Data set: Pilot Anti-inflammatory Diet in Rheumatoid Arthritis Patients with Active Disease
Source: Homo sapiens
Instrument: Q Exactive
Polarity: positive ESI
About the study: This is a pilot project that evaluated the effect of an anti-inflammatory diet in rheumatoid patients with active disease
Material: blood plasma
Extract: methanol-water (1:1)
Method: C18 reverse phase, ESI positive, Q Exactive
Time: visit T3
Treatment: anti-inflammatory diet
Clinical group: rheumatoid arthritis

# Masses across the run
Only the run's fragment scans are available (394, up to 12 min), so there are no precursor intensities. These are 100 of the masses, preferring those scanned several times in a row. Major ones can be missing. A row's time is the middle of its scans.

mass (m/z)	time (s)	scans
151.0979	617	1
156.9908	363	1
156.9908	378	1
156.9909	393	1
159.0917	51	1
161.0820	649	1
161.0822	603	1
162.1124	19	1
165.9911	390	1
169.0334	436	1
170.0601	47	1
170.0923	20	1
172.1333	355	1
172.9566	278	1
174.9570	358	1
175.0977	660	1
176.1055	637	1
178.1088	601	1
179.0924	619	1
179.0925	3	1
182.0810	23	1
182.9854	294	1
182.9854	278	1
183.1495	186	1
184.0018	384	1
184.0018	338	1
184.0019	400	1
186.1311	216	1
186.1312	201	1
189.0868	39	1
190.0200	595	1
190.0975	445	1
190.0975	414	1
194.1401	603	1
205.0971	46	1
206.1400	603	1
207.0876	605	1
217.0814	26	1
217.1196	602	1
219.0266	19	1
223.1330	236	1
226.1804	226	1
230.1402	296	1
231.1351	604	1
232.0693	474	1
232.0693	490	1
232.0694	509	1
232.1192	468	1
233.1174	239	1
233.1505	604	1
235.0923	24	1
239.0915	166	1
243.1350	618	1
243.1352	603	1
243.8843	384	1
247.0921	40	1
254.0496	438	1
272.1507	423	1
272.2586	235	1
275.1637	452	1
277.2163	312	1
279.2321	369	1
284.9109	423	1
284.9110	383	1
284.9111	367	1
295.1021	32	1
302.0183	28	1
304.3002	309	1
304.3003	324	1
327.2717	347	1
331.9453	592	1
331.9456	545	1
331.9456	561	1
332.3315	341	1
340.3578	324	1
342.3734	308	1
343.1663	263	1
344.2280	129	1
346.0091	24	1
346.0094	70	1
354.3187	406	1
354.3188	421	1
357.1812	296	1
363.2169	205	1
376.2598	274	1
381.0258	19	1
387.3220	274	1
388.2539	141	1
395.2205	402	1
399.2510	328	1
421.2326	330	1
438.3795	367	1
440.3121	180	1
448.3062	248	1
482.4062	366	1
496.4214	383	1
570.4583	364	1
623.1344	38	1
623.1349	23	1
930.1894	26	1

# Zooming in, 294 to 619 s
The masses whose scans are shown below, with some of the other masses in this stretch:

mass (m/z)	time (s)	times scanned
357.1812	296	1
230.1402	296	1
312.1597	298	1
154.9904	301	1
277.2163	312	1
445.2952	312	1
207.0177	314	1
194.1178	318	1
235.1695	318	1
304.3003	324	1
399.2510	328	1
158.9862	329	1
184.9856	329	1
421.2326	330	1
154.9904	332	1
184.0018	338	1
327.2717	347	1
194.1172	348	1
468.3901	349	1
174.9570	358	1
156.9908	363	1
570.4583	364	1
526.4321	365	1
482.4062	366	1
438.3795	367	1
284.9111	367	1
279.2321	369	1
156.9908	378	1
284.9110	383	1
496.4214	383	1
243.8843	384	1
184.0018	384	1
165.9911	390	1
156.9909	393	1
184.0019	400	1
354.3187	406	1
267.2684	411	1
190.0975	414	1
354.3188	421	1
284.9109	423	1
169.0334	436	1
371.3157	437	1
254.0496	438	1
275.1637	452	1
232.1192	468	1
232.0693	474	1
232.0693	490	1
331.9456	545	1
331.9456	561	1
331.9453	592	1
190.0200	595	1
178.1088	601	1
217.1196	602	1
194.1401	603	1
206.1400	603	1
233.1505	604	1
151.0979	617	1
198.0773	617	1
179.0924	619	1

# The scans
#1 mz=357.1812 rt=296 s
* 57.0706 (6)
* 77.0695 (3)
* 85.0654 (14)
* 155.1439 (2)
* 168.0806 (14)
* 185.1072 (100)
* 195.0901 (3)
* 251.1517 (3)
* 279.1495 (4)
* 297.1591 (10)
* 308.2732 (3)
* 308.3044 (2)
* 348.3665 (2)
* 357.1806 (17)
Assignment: Losses from the precursor: C2H4O2 to 297.1591. Low-mass fragments fit 85.0654 C5H9O+. Tentative formulas, best first: C20H25N2O4+, score 0.89. If right, neutral C20H24N2O4, [M+H]+. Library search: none.

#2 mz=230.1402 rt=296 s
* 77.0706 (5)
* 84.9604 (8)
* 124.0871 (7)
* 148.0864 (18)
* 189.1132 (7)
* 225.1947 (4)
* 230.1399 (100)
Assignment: Tentative composition C12H16N5+. The call may need more than this one scan.

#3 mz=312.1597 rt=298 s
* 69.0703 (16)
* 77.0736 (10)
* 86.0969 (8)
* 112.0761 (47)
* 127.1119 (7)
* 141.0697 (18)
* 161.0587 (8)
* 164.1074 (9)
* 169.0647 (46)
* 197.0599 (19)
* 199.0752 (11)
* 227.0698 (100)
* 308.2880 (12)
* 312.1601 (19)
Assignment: Likely Piperettine, O=C(C=CC=CC=Cc1ccc2c(c1)OCO2)N1CCCCC1 (C19H21NO3, [M+H]+). Class: Benzodioxoles.
Candidates for C19H21NO3 [M+H]+, with the chance of each: Piperettine, O=C(C=CC=CC=Cc1ccc2c(c1)OCO2)N1CCCCC1 (70%) | something else (30%)

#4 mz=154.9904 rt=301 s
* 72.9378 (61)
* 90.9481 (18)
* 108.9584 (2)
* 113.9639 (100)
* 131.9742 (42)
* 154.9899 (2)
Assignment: Likely inorganic or metal-containing ion.

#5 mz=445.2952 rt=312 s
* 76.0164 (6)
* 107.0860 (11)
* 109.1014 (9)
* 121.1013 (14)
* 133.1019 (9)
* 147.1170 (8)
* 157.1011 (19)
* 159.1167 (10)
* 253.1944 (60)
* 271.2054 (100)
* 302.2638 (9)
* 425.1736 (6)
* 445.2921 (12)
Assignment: The ion is C27H41O5+. Class: Steroids and steroid derivatives.

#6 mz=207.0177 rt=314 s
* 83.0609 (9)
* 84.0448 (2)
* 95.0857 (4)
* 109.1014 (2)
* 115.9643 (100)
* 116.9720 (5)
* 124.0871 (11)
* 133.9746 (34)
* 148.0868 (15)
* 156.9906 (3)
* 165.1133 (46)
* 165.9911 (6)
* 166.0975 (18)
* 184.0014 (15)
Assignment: Low-mass fragments fit 83.0609 C4H7N2+. Formula: undetermined. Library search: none.

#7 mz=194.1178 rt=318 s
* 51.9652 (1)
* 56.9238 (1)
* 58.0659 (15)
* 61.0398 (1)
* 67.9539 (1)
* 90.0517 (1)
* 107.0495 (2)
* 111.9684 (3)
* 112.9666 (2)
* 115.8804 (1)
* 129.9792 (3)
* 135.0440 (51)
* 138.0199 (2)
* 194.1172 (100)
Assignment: Losses from the precursor: C3H9N to 135.0440. C11H16NO2+; most likely C11H15NO2 as [M+H]+. No structure assigned. This scan alone may not settle the call.
Candidates for C11H15NO2 [M+H]+, with the chance of each: 1,3-Benzodioxolylbutanamine, CCC(N)Cc1ccc2c(c1)OCO2 (21%) | 3-[[ethyl(methyl)amino]methyl]benzoic acid, CCN(C)Cc1cccc(C(=O)O)c1 (4%) | CNC(C)Cc1cccc(C(=O)O)c1 (in silico) (3%) | something else (72%)

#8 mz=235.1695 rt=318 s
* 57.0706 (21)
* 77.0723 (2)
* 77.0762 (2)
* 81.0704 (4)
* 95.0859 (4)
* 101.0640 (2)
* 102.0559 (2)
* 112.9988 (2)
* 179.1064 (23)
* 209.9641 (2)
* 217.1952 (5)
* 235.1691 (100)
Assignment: Losses from the precursor: C4H8 to 179.1064. Likely 3,5-Ditert-butyl-4-hydroxybenzaldehyde, CC(C)(C)c1cc(C=O)cc(C(C)(C)C)c1O (C15H22O2, [M+H]+).
Candidates for C15H22O2 [M+H]+, with the chance of each: 3,5-Ditert-butyl-4-hydroxybenzaldehyde, CC(C)(C)c1cc(C=O)cc(C(C)(C)C)c1O (84%) | 3,5-Di-tert-butylsalicylaldehyde, CC(C)(C)c1cc(C=O)c(O)c(C(C)(C)C)c1 (6%) | something else (10%)

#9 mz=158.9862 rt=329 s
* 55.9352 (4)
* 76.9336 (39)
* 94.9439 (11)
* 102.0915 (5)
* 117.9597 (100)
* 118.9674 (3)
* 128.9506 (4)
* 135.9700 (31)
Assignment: Likely inorganic or metal-containing ion.

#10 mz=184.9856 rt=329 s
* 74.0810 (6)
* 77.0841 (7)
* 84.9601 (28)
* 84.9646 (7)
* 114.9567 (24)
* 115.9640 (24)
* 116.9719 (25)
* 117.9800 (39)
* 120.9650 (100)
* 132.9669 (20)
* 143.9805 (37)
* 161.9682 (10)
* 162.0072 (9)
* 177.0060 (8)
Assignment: Likely inorganic or metal-containing ion.

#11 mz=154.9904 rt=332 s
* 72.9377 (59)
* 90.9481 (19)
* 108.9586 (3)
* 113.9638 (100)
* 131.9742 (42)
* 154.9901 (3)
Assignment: Likely inorganic or metal-containing ion.

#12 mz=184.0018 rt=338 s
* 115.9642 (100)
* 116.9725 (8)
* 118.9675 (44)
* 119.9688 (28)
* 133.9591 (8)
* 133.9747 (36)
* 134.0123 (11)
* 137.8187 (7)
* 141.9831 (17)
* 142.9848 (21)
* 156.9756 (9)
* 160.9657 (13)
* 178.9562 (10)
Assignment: Likely inorganic or metal-containing ion.

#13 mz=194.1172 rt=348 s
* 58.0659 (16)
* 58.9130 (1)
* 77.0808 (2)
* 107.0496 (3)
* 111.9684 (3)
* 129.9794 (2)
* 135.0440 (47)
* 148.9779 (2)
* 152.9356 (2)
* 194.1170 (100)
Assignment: Losses from the precursor: C3H9N to 135.0440. [M]+ of C11H16NO2; best candidate, uncertain: (4-carboxyphenyl)methyl-trimethylazanium, C[N+](C)(C)Cc1ccc(C(=O)O)cc1.
Candidates for C11H16NO2 [M]+, with the chance of each: (4-carboxyphenyl)methyl-trimethylazanium, C[N+](C)(C)Cc1ccc(C(=O)O)cc1 (58%) | (3-carboxyphenyl)methyl-trimethylazanium, C[N+](C)(C)Cc1cccc(C(=O)O)c1 (6%) | something else (36%)

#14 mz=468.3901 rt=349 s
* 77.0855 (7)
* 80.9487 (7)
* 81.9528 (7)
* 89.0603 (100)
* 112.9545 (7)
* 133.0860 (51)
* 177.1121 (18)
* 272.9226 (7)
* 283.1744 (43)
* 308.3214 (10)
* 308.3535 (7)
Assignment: C24H54NO7+; most likely C24H50O7 as [M+NH4]+. No structure assigned. Class: Organooxygen compounds.
Candidates for C24H50O7 [M+NH4]+, with the chance of each: Hexaethylene glycol monododecyl ether, CCCCCCCCCCCCOCCOCCOCCOCCOCCOCCO (15%) | CCCCCCCCCCC(C)OCCOCCOCCOCCOCCOCCO (in silico) (5%) | CCCCCCCC(CCCC)OCCOCCOCCOCCOCCOCCO (4%) | something else (76%)

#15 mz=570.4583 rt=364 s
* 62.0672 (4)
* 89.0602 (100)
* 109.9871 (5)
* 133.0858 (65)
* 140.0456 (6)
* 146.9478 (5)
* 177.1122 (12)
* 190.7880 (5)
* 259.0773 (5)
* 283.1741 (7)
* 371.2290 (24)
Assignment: C29H64NO9+; most likely C29H60O9 as [M+NH4]+. No structure assigned. Class: Organooxygen compounds.
Candidates for C29H60O9 [M+NH4]+, with the chance of each: CCCCCCCCCCCC(C)OCCOCCOCCOCCOCCOCCOCCOCCO (26%) | CCCCCCCCCCCCCOCCOCCOCCOCCOCCOCCOCCOCCO (14%) | CCCCCCCCCCC(CC)OCCOCCOCCOCCOCCOCCOCCOCCO (in silico) (4%) | CCCCCCC(CCCCCC)OCCOCCOCCOCCOCCOCCOCCOCCO (in silico) (3%) | something else (53%)

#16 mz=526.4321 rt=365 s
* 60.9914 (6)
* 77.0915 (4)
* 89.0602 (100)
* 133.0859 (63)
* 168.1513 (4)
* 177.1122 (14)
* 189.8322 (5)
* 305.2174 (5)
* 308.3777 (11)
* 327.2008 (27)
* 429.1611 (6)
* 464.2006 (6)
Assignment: C27H60NO8+; most likely C27H56O8 as [M+NH4]+. No structure assigned. Class: Organooxygen compounds.
Candidates for C27H56O8 [M+NH4]+, with the chance of each: CCCCCCCCCCCCCOCCOCCOCCOCCOCCOCCOCCO (19%) | CCCCCCCCCCCC(C)OCCOCCOCCOCCOCCOCCOCCO (in silico) (10%) | something else (71%)

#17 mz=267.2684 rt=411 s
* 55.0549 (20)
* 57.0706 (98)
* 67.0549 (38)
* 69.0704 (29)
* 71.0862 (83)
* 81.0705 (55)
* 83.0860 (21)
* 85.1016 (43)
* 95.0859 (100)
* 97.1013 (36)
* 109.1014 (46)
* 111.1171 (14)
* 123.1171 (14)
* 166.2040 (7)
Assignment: The ion is C18H35O+.
Candidates for C18H34O [M+H]+, with the chance of each: octadec-1-yn-3-ol, C#CC(O)CCCCCCCCCCCCCCC (5%) | octadec-1-en-5-one, C=CCCC(=O)CCCCCCCCCCCCC (5%) | octadec-17-en-6-one, C=CCCCCCCCCCCC(=O)CCCCC (4%) | something else (86%)

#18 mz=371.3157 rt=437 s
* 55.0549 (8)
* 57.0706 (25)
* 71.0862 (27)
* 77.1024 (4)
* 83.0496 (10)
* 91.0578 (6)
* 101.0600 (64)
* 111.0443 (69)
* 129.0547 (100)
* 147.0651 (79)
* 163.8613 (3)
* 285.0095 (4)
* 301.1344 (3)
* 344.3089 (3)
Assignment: Level 2: Di(2-ethylhexyl) adipate | C22H42O4 | [M+H]+ | CCCCC(CC)COC(=O)CCCCC(=O)OCC(CC)CCCC. Belongs to Lipids and lipid-like molecules > Fatty Acyls.

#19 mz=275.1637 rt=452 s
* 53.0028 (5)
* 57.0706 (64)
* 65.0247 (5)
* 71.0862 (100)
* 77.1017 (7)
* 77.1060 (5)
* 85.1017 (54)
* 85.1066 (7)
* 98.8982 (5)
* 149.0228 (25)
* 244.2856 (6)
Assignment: The ion is C17H23O3+. Class: Benzene and substituted derivatives.
Candidates for C17H24O4 [M+H-H2O]+, with the chance of each: monoisononyl phthalate, CC(C)CCCCCCOC(=O)c1ccccc1C(=O)O (22%) | 2-(3,5,5-trimethylhexoxycarbonyl)benzoic acid, CC(CCOC(=O)c1ccccc1C(=O)O)CC(C)(C)C (5%) | something else (73%)

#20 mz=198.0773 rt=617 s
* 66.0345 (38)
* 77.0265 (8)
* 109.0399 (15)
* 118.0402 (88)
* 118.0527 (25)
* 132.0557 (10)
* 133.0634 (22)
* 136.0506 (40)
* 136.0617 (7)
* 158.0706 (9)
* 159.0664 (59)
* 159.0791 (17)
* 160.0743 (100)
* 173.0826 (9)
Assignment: Precursor ion composition C10H8N5+; no structure assigned.

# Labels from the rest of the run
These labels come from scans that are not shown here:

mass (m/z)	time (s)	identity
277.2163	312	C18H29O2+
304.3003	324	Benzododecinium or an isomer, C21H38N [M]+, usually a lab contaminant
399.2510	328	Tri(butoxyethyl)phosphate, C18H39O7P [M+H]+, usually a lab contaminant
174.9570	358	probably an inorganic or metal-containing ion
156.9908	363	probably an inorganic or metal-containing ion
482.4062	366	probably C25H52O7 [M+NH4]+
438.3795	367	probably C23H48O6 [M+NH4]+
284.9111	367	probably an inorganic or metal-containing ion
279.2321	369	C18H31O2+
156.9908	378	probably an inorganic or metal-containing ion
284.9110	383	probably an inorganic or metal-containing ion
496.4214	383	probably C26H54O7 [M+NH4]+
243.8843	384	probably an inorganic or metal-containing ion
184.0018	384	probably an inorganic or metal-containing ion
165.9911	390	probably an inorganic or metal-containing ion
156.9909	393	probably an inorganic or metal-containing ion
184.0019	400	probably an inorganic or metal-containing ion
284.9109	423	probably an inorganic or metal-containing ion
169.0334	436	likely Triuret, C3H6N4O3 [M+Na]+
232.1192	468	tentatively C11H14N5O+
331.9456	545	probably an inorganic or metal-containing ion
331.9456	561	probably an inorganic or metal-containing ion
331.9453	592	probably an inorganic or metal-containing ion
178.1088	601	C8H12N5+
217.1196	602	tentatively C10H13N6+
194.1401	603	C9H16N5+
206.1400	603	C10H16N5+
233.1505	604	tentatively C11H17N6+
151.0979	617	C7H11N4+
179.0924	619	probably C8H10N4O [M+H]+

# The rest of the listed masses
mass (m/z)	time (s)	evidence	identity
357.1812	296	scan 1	unassigned
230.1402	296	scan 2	tentatively C12H16N5+
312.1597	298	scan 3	likely Piperettine, C19H21NO3 [M+H]+
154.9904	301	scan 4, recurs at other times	probably an inorganic or metal-containing ion (perhaps background, or a peak's tail)
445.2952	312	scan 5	C27H41O5+
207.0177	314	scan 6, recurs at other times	unassigned (perhaps background, or a peak's tail)
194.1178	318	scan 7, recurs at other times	probably C11H15NO2 [M+H]+ (perhaps background, or a peak's tail)
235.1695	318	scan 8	likely 3,5-Ditert-butyl-4-hydroxybenzaldehyde, C15H22O2 [M+H]+, usually a lab contaminant
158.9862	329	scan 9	probably an inorganic or metal-containing ion
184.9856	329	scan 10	probably an inorganic or metal-containing ion
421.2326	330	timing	probably [M+Na]+ of the molecule that gives 399.2510 (Tri(butoxyethyl)phosphate), usually a lab contaminant
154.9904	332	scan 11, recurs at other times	probably an inorganic or metal-containing ion (perhaps background, or a peak's tail)
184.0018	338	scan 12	probably an inorganic or metal-containing ion
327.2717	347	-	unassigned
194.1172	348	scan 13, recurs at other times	tentatively (4-carboxyphenyl)methyl-trimethylazanium, C11H16NO2 [M]+, usually a lab contaminant (perhaps background, or a peak's tail)
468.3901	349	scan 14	probably C24H50O7 [M+NH4]+
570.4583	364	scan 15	probably C29H60O9 [M+NH4]+
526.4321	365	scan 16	probably C27H56O8 [M+NH4]+
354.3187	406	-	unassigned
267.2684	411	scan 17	C18H35O+
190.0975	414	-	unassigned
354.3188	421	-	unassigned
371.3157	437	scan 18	putatively Di(2-ethylhexyl) adipate, C22H42O4 [M+H]+, usually a lab contaminant
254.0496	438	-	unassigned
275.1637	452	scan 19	C17H23O3+
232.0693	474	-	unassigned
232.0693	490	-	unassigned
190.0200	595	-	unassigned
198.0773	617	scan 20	C10H8N5+

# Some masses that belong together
- At 328 s, 2 masses probably come from one molecule, Tri(butoxyethyl)phosphate (C18H39O7P), usually a lab contaminant: 399.2510 [M+H]+ and 421.2326 [M+Na]+.